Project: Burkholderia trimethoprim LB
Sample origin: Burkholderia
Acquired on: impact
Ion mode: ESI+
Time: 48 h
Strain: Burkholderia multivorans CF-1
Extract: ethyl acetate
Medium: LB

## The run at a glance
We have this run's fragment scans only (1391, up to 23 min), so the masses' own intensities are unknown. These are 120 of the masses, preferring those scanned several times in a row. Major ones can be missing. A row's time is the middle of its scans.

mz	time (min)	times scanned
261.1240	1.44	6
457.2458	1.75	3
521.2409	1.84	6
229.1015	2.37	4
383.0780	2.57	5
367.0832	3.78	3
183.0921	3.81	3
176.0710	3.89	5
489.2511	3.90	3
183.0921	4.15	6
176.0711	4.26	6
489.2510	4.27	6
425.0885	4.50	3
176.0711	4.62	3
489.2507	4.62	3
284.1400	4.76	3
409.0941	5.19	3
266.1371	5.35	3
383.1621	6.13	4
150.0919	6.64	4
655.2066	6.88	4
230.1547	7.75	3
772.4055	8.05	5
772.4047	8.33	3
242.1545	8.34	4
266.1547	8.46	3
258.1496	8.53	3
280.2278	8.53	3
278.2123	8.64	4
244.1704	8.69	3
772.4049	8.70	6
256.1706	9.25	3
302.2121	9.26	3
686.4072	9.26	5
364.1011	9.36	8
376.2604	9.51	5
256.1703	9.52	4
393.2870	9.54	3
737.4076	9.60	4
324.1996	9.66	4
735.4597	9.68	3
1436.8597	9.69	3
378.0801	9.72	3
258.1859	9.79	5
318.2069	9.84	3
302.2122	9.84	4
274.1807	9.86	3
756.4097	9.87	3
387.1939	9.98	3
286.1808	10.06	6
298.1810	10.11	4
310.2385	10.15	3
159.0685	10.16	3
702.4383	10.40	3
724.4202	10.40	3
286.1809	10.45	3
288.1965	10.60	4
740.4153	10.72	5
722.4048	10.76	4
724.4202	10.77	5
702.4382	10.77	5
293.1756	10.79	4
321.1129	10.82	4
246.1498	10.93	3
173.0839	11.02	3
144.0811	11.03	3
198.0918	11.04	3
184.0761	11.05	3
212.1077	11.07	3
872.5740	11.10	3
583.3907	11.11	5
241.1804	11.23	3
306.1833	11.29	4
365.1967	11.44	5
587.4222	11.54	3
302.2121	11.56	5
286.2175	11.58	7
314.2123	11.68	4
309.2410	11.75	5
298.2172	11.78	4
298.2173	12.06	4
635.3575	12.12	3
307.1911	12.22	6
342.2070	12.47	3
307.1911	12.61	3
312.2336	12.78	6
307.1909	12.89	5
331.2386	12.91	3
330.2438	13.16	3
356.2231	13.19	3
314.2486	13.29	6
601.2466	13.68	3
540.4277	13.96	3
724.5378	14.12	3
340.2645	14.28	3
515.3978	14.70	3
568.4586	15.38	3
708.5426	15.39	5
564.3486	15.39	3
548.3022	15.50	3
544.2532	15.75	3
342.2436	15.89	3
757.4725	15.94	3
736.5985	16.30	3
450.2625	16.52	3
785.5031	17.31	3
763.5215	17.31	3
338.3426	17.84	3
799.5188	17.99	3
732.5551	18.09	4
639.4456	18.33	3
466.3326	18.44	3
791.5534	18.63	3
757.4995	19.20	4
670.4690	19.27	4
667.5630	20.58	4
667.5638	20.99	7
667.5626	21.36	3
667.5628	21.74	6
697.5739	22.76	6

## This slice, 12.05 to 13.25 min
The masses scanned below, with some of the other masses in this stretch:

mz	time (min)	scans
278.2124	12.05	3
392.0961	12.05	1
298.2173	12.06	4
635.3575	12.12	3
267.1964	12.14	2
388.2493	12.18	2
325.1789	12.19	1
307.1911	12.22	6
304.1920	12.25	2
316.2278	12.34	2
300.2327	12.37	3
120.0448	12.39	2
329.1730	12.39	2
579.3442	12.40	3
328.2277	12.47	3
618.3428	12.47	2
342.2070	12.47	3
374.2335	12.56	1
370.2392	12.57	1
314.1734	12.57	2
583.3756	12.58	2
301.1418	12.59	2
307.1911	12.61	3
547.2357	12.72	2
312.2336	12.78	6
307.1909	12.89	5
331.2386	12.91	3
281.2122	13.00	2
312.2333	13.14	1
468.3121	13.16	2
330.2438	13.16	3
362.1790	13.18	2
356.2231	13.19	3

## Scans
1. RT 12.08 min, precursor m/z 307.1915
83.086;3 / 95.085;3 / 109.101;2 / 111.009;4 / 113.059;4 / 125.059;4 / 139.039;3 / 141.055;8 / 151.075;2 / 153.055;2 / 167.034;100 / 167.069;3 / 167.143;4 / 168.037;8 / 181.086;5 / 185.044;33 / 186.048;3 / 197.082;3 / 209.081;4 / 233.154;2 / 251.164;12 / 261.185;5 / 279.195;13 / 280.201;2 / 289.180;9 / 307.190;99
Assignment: Likely formula C18H26O4 ([M+H]+, ion C18H27O4+). Estimated probability 0.81.
Peak formulas, by exact mass:
  111.009 C5H3O3+ loss of C13H24O
  141.055 C7H9O3+ loss of C11H18O
  167.034 C8H7O4+ loss of C10H20
  167.143 C11H19O+ loss of C7H8O3
  181.086 C10H13O3+ loss of C8H14O
  251.164 C15H23O3+ loss of C3H4O
  261.185 C17H25O2+ loss of CH2O2
  289.180 C18H25O3+ loss of H2O
  307.190 C18H27O4+ (precursor)
Possible structures for C18H26O4 [M+H]+ (probability):
  1-(2-hydroxy-5-propanoylfuran-3-yl)-2-methyldec-2-en-1-one, CCCCCCCC=C(C)C(=O)c1cc(C(=O)CC)oc1O: 20%
  Iso-malleicyprol, CCCCCCCC=C(C)C(=O)c1cc(C2(O)CC2)oc1O: 17%
  not listed: 63%

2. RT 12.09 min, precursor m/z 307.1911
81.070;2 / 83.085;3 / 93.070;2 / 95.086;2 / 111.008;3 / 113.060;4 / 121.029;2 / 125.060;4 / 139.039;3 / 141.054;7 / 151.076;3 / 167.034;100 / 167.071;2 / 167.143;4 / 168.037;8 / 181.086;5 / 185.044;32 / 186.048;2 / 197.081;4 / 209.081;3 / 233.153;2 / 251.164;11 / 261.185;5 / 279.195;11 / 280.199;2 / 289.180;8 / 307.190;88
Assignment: Likely formula C18H26O4 ([M+H]+, ion C18H27O4+). Estimated probability 0.81.
Peak formulas, by exact mass:
  141.054 C7H9O3+ loss of C11H18O
  167.034 C8H7O4+ loss of C10H20
  167.143 C11H19O+ loss of C7H8O3
  181.086 C10H13O3+ loss of C8H14O
  251.164 C15H23O3+ loss of C3H4O
  261.185 C17H25O2+ loss of CH2O2
  279.195 C17H27O3+ loss of CO
  289.180 C18H25O3+ loss of H2O
  307.190 C18H27O4+ (precursor)
Possible structures for C18H26O4 [M+H]+ (probability):
  1-(2-hydroxy-5-propanoylfuran-3-yl)-2-methyldec-2-en-1-one, CCCCCCCC=C(C)C(=O)c1cc(C(=O)CC)oc1O: 20%
  Iso-malleicyprol, CCCCCCCC=C(C)C(=O)c1cc(C2(O)CC2)oc1O: 17%
  not listed: 63%

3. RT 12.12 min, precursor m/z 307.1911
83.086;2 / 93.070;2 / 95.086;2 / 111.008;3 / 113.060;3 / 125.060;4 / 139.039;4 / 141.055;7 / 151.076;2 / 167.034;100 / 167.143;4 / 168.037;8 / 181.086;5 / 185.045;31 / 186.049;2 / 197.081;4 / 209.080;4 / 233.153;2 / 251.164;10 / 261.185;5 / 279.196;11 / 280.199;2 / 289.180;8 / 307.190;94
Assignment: Likely formula C18H26O4 ([M+H]+, ion C18H27O4+). Estimated probability 0.81.
Peak formulas, by exact mass:
  141.055 C7H9O3+ loss of C11H18O
  167.034 C8H7O4+ loss of C10H20
  167.143 C11H19O+ loss of C7H8O3
  181.086 C10H13O3+ loss of C8H14O
  197.081 C10H13O4+ loss of C8H14
  251.164 C15H23O3+ loss of C3H4O
  261.185 C17H25O2+ loss of CH2O2
  279.196 C17H27O3+ loss of CO
  289.180 C18H25O3+ loss of H2O
  307.190 C18H27O4+ (precursor)
Possible structures for C18H26O4 [M+H]+ (probability):
  1-(2-hydroxy-5-propanoylfuran-3-yl)-2-methyldec-2-en-1-one, CCCCCCCC=C(C)C(=O)c1cc(C(=O)CC)oc1O: 20%
  Iso-malleicyprol, CCCCCCCC=C(C)C(=O)c1cc(C2(O)CC2)oc1O: 17%
  not listed: 63%

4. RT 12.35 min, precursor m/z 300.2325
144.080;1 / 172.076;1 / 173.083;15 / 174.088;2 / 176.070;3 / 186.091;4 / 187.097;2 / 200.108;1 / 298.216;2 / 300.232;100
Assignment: Likely formula C20H29NO ([M+H]+, ion C20H30NO+). Estimated probability 0.99. Class: Quinolines and derivatives.
Peak formulas, by exact mass:
  144.080 C10H10N+ loss of C10H20O
  172.076 C11H10NO+ loss of C9H20
  173.083 C11H11NO+•
  186.091 C12H12NO+ loss of C8H18
  200.108 C13H14NO+ loss of C7H16
  300.232 C20H30NO+ (precursor)
Possible structures for C20H29NO [M+H]+ (probability):
  2-decyl-3-methyl-1H-quinolin-4-one, CCCCCCCCCCc1[nH]c2ccccc2c(=O)c1C (in silico): 19%
  2-Undecyl-4(1H)-quinolinone, CCCCCCCCCCCc1cc(=O)c2ccccc2[nH]1: 4%
  CCCCCCCCCCc1cc(OC)c2ccccc2n1: 4%
  2-(6,7-dimethyloctyl)-3-methyl-1H-quinolin-4-one, Cc1c(CCCCCC(C)C(C)C)[nH]c2ccccc2c1=O: 4%
  1-methyl-2-n-decylquinolin-4(1h)-one, CCCCCCCCCCc1cc(=O)c2ccccc2n1C: 3%
  not listed: 66%

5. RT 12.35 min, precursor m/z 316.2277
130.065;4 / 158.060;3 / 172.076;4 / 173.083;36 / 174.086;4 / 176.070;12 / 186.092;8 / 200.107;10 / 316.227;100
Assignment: Likely formula C20H29NO2 ([M+H]+, ion C20H30NO2+). Estimated probability 0.99. Class: Quinolines and derivatives.
Peak formulas, by exact mass:
  130.065 C9H8N+ loss of C11H22O2
  158.060 C10H8NO+ loss of C10H22O
  172.076 C11H10NO+ loss of C9H20O
  173.083 C11H11NO+•
  176.070 C10H10NO2+ loss of C10H20
  186.092 C12H12NO+ loss of C8H18O
  200.107 C13H14NO+ loss of C7H16O
  316.227 C20H30NO2+ (precursor)
Possible structures for C20H29NO2 [M+H]+ (probability):
  2-decyl-1-hydroxy-3-methylquinolin-4-one, CCCCCCCCCCc1c(C)c(=O)c2ccccc2n1O: 13%
  3-decyl-1-hydroxy-2-methylquinolin-4-one, CCCCCCCCCCc1c(C)n(O)c2ccccc2c1=O: 7%
  1-methoxy-3-methyl-2-nonylquinolin-4-one, CCCCCCCCCc1c(C)c(=O)c2ccccc2n1OC: 6%
  not listed: 74%

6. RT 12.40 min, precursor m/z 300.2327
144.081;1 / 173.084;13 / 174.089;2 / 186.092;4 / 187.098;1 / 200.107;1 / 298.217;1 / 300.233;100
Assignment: Likely formula C20H29NO ([M+H]+, ion C20H30NO+). Estimated probability 0.97. Class: Quinolines and derivatives.
Peak formulas, by exact mass:
  144.081 C10H10N+ loss of C10H20O
  173.084 C11H11NO+•
  186.092 C12H12NO+ loss of C8H18
  200.107 C13H14NO+ loss of C7H16
  300.233 C20H30NO+ (precursor)
Possible structures for C20H29NO [M+H]+ (probability):
  2-decyl-3-methyl-1H-quinolin-4-one, CCCCCCCCCCc1[nH]c2ccccc2c(=O)c1C (in silico): 19%
  2-Undecyl-4(1H)-quinolinone, CCCCCCCCCCCc1cc(=O)c2ccccc2[nH]1: 4%
  CCCCCCCCCCc1cc(OC)c2ccccc2n1: 4%
  2-(6,7-dimethyloctyl)-3-methyl-1H-quinolin-4-one, Cc1c(CCCCCC(C)C(C)C)[nH]c2ccccc2c1=O: 4%
  1-methyl-2-n-decylquinolin-4(1h)-one, CCCCCCCCCCc1cc(=O)c2ccccc2n1C: 3%
  not listed: 66%

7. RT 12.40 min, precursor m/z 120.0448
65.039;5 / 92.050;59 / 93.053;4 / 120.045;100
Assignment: [M+H-H2O]+ of C7H7NO2; probably 2-Aminobenzoic acid, Nc1ccccc1C(=O)O or a near isomer. Estimated probability 0.74.
Peak formulas, by exact mass:
  65.039 C5H5+ loss of C2HNO
  92.050 C6H6N+ loss of CO
  120.045 C7H6NO+ (precursor)
Possible structures for C7H7NO2 [M+H-H2O]+ (probability):
  2-Aminobenzoic acid, Nc1ccccc1C(=O)O: 47%
  not listed: 53%

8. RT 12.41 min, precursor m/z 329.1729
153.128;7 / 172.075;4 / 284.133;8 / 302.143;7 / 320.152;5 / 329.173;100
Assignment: The ion is C18H26NaO4+. Another ion of the same compound would help confirm this.

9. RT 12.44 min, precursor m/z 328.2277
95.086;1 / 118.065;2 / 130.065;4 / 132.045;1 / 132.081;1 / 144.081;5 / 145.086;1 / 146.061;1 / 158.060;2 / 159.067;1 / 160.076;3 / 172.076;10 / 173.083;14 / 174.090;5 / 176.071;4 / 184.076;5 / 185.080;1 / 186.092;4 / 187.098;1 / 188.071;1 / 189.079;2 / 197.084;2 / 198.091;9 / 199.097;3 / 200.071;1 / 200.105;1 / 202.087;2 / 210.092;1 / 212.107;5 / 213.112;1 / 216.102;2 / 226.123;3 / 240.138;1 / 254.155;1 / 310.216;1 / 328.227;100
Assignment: Precursor ion composition C21H30NO2+; no structure assigned.
Peak formulas, by exact mass:
  95.086 C7H11+
  118.065 C8H8N+
  130.065 C9H8N+ loss of C12H22O2
  132.045 C8H6NO+ loss of C13H24O
  132.081 C9H10N+ loss of C12H20O2
  144.081 C10H10N+ loss of C11H20O2
  146.061 C9H8NO+ loss of C12H22O
  158.060 C10H8NO+ loss of C11H22O
  160.076 C10H10NO+ loss of C11H20O
  172.076 C11H10NO+ loss of C10H20O
  173.083 C11H11NO+•
  176.071 C10H10NO2+ loss of C11H20
  184.076 C12H10NO+ loss of C9H20O
  186.092 C12H12NO+ loss of C9H18O
  188.071 C11H10NO2+ loss of C10H20
  189.079 C11H11NO2+•
  197.084 C13H11NO+•
  198.091 C13H12NO+ loss of C8H18O
  200.071 C12H10NO2+ loss of C9H20
  202.087 C12H12NO2+ loss of C9H18
  212.107 C14H14NO+ loss of C7H16O
  216.102 C13H14NO2+ loss of C8H16
  226.123 C15H16NO+ loss of C6H14O
  240.138 C16H18NO+ loss of C5H12O
  254.155 C17H20NO+ loss of C4H10O
  310.216 C21H28NO+ loss of H2O
  328.227 C21H30NO2+ (precursor)

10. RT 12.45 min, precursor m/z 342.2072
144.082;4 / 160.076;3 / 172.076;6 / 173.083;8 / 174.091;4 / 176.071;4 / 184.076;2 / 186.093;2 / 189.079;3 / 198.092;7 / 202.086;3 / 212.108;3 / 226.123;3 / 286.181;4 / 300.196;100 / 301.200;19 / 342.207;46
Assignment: The ion is C21H28NO3+. Estimated probability 0.94. Class: Quinolines and derivatives.
Peak formulas, by exact mass:
  172.076 C11H10NO+ loss of C10H18O2
  174.091 C11H12NO+ loss of C10H16O2
  176.071 C10H10NO2+ loss of C11H18O
  198.092 C13H12NO+ loss of C8H16O2
  286.181 C18H24NO2+ loss of C3H4O
  300.196 C19H26NO2+ loss of C2H2O
  342.207 C21H28NO3+ (precursor)

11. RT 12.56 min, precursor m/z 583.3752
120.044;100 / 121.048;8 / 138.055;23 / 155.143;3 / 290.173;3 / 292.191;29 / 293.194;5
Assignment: Best ion formula, uncertain: C34H51N2O6+. Estimated probability 0.83.
Peak formulas, by exact mass:
  120.044 C7H6NO+
  138.055 C7H8NO2+
  292.191 C17H26NO3+

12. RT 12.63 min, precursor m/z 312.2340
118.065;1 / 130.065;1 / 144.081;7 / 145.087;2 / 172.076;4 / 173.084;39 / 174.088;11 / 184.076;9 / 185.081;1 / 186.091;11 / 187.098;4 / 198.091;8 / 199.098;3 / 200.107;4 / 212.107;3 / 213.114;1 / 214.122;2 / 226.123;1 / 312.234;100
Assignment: Tentatively CCCCCCCCC=CCc1[nH]c2ccccc2c(=O)c1C or a related isomer (C21H29NO, [M+H]+). Estimated probability 0.56. Class: Quinolines and derivatives.
Peak formulas, by exact mass:
  144.081 C10H10N+ loss of C11H20O
  172.076 C11H10NO+ loss of C10H20
  173.084 C11H11NO+•
  184.076 C12H10NO+ loss of C9H20
  186.091 C12H12NO+ loss of C9H18
  198.091 C13H12NO+ loss of C8H18
  200.107 C13H14NO+ loss of C8H16
  212.107 C14H14NO+ loss of C7H16
  214.122 C14H16NO+ loss of C7H14
  312.234 C21H30NO+ (precursor)

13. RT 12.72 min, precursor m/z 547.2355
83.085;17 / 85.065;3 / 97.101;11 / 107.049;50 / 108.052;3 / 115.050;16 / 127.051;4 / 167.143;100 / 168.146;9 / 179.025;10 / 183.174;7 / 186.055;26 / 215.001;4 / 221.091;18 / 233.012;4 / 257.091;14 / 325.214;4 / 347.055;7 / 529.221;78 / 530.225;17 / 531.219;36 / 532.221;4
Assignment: Small ions: 115.050 C4H7N2O2+, 107.049 C7H7O+, 97.101 C7H13+.

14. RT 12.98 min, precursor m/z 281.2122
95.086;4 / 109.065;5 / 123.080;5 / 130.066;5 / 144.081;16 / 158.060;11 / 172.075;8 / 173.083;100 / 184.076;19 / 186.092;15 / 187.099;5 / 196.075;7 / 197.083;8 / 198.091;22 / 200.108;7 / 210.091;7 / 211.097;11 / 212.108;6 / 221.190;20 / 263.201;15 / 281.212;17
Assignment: Neutral losses: H2O to 263.201, C2H4O2 to 221.190.

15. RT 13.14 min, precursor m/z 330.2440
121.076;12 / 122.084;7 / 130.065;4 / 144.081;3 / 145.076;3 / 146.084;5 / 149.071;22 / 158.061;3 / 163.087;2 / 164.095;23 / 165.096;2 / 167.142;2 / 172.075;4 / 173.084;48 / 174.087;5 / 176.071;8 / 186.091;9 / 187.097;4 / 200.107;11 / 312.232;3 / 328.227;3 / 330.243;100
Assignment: Best ion formula, uncertain: C21H32NO2+. Estimated probability 0.61. Class: Quinolines and derivatives.
Peak formulas, by exact mass:
  130.065 C9H8N+
  144.081 C10H10N+ loss of C11H22O2
  158.061 C10H8NO+ loss of C11H24O
  172.075 C11H10NO+ loss of C10H22O
  173.084 C11H11NO+•
  176.071 C10H10NO2+ loss of C11H22
  186.091 C12H12NO+ loss of C9H20O
  200.107 C13H14NO+ loss of C8H18O
  312.232 C21H30NO+ loss of H2O
  330.243 C21H32NO2+ (precursor)
Possible structures for C21H31NO2 [M+H]+ (probability):
  1-hydroxy-3-methyl-2-undecylquinolin-4-one, CCCCCCCCCCCc1c(C)c(=O)c2ccccc2n1O: 17%
  1-hydroxy-2-methyl-3-undecylquinolin-4-one, CCCCCCCCCCCc1c(C)n(O)c2ccccc2c1=O: 7%
  2-dodecyl-1-hydroxyquinolin-4-one, CCCCCCCCCCCCc1cc(=O)c2ccccc2n1O: 5%
  not listed: 71%

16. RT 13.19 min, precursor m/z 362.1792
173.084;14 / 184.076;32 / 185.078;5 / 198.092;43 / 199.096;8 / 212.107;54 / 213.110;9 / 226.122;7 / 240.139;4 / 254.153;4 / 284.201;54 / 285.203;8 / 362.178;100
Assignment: Candidate ion formulas, none certain: C20H28NO3S+, score 0.68. If right, neutral C20H27NO3S, [M+H]+. Under C20H28NO3S+: assigned product ions: 284.201 C19H26NO+, 240.139 C16H18NO+, 226.122 C15H16NO+, 212.107 C14H14NO+, 198.092 C13H12NO+, 184.076 C12H10NO+.

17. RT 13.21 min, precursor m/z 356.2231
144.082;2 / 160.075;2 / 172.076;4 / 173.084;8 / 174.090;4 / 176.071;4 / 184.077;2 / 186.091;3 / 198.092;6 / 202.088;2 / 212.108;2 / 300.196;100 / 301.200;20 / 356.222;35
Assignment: Best ion formula, uncertain: C22H30NO3+. Estimated probability 0.81. Class: Quinolines and derivatives.
Peak formulas, by exact mass:
  172.076 C11H10NO+ loss of C11H20O2
  176.071 C10H10NO2+ loss of C12H20O
  198.092 C13H12NO+ loss of C9H18O2
  300.196 C19H26NO2+ loss of C3H4O
  356.222 C22H30NO3+ (precursor)

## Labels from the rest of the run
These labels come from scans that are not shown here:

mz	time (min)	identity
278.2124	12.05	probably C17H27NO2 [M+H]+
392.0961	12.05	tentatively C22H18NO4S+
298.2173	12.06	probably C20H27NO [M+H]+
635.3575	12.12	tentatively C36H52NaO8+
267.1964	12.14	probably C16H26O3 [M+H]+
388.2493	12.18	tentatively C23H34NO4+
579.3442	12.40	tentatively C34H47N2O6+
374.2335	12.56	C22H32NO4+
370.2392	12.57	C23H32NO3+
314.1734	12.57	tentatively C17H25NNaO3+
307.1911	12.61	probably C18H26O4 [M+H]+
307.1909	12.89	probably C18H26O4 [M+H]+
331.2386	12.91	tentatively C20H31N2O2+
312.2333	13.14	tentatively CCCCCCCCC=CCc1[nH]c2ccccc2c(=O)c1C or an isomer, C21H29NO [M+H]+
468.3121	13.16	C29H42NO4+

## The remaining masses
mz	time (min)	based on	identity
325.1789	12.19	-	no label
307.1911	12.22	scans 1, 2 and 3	probably C18H26O4 [M+H]+
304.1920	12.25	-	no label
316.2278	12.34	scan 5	probably C20H29NO2 [M+H]+
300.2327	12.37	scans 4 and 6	probably C20H29NO [M+H]+
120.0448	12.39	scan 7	likely 2-Aminobenzoic acid or an isomer, C7H7NO2 [M+H-H2O]+
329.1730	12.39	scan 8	probably C18H26NaO4+
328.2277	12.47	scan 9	C21H30NO2+
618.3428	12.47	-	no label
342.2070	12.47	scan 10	C21H28NO3+
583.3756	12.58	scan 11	tentatively C34H51N2O6+
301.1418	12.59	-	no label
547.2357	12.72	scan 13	no label
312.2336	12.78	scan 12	tentatively CCCCCCCCC=CCc1[nH]c2ccccc2c(=O)c1C or an isomer, C21H29NO [M+H]+
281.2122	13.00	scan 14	no label
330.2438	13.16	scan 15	tentatively C21H32NO2+
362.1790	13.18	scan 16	no label
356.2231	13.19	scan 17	tentatively C22H30NO3+